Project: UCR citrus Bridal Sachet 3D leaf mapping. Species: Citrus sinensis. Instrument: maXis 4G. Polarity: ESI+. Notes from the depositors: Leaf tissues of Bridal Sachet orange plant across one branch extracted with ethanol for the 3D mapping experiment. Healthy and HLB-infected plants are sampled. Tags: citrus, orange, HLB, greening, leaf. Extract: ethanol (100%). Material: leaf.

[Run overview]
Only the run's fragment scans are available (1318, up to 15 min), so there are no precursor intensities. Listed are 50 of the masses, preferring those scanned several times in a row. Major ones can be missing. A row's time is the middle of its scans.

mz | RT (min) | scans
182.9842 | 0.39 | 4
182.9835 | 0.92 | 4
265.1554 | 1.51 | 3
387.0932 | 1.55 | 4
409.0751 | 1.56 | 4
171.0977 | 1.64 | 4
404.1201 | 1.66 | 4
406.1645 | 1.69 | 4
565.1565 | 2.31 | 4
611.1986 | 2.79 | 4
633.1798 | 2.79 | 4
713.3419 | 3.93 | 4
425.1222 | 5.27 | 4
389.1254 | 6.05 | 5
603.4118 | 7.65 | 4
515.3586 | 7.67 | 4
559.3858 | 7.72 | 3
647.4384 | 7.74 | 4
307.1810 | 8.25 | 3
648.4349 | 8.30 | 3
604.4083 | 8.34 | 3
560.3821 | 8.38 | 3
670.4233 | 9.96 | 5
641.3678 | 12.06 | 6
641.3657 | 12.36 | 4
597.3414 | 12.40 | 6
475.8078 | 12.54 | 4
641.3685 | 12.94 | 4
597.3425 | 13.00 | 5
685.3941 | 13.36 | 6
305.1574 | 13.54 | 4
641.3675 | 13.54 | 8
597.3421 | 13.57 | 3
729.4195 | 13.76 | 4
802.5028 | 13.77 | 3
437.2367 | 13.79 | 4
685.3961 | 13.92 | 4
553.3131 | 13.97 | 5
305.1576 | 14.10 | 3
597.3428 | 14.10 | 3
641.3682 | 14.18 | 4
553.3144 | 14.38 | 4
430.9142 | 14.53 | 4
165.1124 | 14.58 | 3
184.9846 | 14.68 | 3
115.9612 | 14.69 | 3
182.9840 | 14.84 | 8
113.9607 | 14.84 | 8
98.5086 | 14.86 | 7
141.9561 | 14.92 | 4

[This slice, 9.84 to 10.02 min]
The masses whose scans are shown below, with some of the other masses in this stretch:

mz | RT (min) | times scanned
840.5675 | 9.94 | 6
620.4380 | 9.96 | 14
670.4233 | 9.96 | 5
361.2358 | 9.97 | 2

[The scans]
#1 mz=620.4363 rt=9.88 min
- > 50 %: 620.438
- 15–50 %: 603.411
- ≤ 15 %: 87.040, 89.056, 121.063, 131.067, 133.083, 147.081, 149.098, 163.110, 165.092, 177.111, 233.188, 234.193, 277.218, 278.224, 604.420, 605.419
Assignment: [M+NH4]+ of C32H58O10; best candidate, uncertain: Igepal CA, CC(C)(C)CC(C)(C)c1ccc(OCCOCCOCCOCCOCCOCCOCCOCCOCCO)cc1. Confidence 0.57.
Fragment ions: 620.438 = C32H62NO10+ (precursor) | 603.411 = C32H59O10+ (loss of NH3) | 277.218 = C18H29O2+ | 177.111 = C8H17O4+ | 165.092 = C10H13O2+ | 163.110 = C11H15O+ | 147.081 = C10H11O+
Chance of each structure for C32H58O10 [M+NH4]+: Igepal CA, CC(C)(C)CC(C)(C)c1ccc(OCCOCCOCCOCCOCCOCCOCCOCCOCCO)cc1 (0.57) | CCCCCCCCc1ccc(OCCOCCOCCOCCOCCOCCOCCOCCOCCO)cc1 (0.13) | something else (0.30)

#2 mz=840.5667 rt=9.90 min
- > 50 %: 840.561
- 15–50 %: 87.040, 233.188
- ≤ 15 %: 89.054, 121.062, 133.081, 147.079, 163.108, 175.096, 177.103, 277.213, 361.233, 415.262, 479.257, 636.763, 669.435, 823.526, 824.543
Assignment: Best ion formula, uncertain: C42H82NO15+. The call may need more than this one scan.

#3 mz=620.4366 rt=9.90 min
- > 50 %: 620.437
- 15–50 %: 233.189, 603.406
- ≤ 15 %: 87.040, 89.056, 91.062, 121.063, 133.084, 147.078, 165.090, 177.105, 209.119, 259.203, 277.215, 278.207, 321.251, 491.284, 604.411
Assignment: [M+NH4]+ of C32H58O10; best candidate, uncertain: Igepal CA, CC(C)(C)CC(C)(C)c1ccc(OCCOCCOCCOCCOCCOCCOCCOCCOCCO)cc1. Confidence 0.54. Class: Benzene and substituted derivatives.
Fragment ions: 620.437 = C32H62NO10+ (precursor) | 603.406 = C32H59O10+ (loss of NH3) | 491.284 = C24H43O10+ (loss of C8H19N) | 277.215 = C18H29O2+ | 259.203 = C18H27O+ | 165.090 = C10H13O2+
Chance of each structure for C32H58O10 [M+NH4]+: Igepal CA, CC(C)(C)CC(C)(C)c1ccc(OCCOCCOCCOCCOCCOCCOCCOCCOCCO)cc1 (0.54) | CCCCCCCCc1ccc(OCCOCCOCCOCCOCCOCCOCCOCCOCCO)cc1 (0.13) | something else (0.33)

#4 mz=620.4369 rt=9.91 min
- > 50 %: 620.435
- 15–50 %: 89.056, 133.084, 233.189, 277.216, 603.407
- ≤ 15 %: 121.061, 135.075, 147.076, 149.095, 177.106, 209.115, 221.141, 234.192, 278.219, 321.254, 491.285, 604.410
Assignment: [M+NH4]+ of C32H58O10; best candidate, uncertain: Igepal CA, CC(C)(C)CC(C)(C)c1ccc(OCCOCCOCCOCCOCCOCCOCCOCCOCCO)cc1. Confidence 0.57. Class: Benzene and substituted derivatives.
Fragment ions: 620.435 = C32H62NO10+ (precursor) | 603.407 = C32H59O10+ (loss of NH3) | 491.285 = C24H43O10+ (loss of C8H19N) | 321.254 = C24H33+ | 277.216 = C18H29O2+ | 209.115 = C12H17O3+ | 149.095 = C10H13O+
Chance of each structure for C32H58O10 [M+NH4]+: Igepal CA, CC(C)(C)CC(C)(C)c1ccc(OCCOCCOCCOCCOCCOCCOCCOCCOCCO)cc1 (0.57) | CCCCCCCCc1ccc(OCCOCCOCCOCCOCCOCCOCCOCCOCCO)cc1 (0.13) | something else (0.30)

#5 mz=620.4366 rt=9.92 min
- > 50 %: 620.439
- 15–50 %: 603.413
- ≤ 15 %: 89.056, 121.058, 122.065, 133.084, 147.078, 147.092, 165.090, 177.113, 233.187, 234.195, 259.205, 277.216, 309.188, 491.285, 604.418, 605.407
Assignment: [M+NH4]+ of C32H58O10; best candidate, uncertain: Igepal CA, CC(C)(C)CC(C)(C)c1ccc(OCCOCCOCCOCCOCCOCCOCCOCCOCCO)cc1. Confidence 0.55.
Fragment ions: 620.439 = C32H62NO10+ (precursor) | 603.413 = C32H59O10+ (loss of NH3) | 491.285 = C24H43O10+ (loss of C8H19N) | 309.188 = C14H29O7+ | 277.216 = C18H29O2+ | 259.205 = C18H27O+ | 177.113 = C8H17O4+ | 165.090 = C10H13O2+ | 147.078 = C10H11O+
Chance of each structure for C32H58O10 [M+NH4]+: Igepal CA, CC(C)(C)CC(C)(C)c1ccc(OCCOCCOCCOCCOCCOCCOCCOCCOCCO)cc1 (0.55) | CCCCCCCCc1ccc(OCCOCCOCCOCCOCCOCCOCCOCCOCCO)cc1 (0.13) | something else (0.32)

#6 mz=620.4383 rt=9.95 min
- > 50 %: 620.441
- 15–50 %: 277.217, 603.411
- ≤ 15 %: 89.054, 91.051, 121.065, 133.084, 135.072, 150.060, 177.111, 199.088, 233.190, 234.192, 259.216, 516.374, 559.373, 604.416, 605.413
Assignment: [M+NH4]+ of C32H58O10; best candidate, uncertain: Igepal CA, CC(C)(C)CC(C)(C)c1ccc(OCCOCCOCCOCCOCCOCCOCCOCCOCCO)cc1. Confidence 0.56.
Fragment ions: 620.441 = C32H62NO10+ (precursor) | 603.411 = C32H59O10+ (loss of NH3) | 277.217 = C18H29O2+ | 177.111 = C8H17O4+
Chance of each structure for C32H58O10 [M+NH4]+: Igepal CA, CC(C)(C)CC(C)(C)c1ccc(OCCOCCOCCOCCOCCOCCOCCOCCOCCO)cc1 (0.56) | CCCCCCCCc1ccc(OCCOCCOCCOCCOCCOCCOCCOCCOCCO)cc1 (0.13) | something else (0.31)

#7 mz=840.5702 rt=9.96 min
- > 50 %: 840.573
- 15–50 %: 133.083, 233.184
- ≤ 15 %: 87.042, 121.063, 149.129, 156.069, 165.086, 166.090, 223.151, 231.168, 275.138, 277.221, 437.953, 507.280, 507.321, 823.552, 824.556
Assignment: Best ion formula, uncertain: C42H82NO15+. The call may need more than this one scan.

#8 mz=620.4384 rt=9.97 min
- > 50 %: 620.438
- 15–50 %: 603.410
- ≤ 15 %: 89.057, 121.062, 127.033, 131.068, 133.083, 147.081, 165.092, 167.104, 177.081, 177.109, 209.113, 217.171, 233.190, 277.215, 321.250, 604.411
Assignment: [M+NH4]+ of C32H58O10; best candidate, uncertain: Igepal CA, CC(C)(C)CC(C)(C)c1ccc(OCCOCCOCCOCCOCCOCCOCCOCCOCCO)cc1. Confidence 0.56.
Fragment ions: 620.438 = C32H62NO10+ (precursor) | 603.410 = C32H59O10+ (loss of NH3) | 277.215 = C18H29O2+ | 147.081 = C10H11O+ | 131.068 = C6H11O3+
Chance of each structure for C32H58O10 [M+NH4]+: Igepal CA, CC(C)(C)CC(C)(C)c1ccc(OCCOCCOCCOCCOCCOCCOCCOCCOCCO)cc1 (0.56) | CCCCCCCCc1ccc(OCCOCCOCCOCCOCCOCCOCCOCCOCCO)cc1 (0.13) | something else (0.31)

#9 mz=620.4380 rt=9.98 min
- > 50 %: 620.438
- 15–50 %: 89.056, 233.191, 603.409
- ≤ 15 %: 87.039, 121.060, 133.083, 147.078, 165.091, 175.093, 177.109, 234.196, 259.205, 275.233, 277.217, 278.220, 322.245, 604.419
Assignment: Ion C32H62NO10+, likely [M+NH4]+ of C32H58O10; structure open. A better scan would help confirm this. Confidence 0.90.
Fragment ions: 620.438 = C32H62NO10+ (precursor) | 603.409 = C32H59O10+ (loss of NH3) | 277.217 = C18H29O2+ | 259.205 = C18H27O+ | 165.091 = C10H13O2+ | 147.078 = C10H11O+

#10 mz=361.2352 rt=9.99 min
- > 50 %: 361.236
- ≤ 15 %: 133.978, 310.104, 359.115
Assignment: Best ion formula, uncertain: C22H33O4+. A better scan would help confirm this.

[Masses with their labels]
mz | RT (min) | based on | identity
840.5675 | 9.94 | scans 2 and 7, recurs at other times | tentatively C42H82NO15+ (perhaps background, or a peak's tail)
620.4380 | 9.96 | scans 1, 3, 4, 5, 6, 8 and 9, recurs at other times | tentatively Igepal CA, C32H58O10 [M+NH4]+, usually a lab contaminant (perhaps background, or a peak's tail)
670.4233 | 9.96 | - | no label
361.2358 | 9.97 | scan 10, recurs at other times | tentatively C22H33O4+ (perhaps background, or a peak's tail)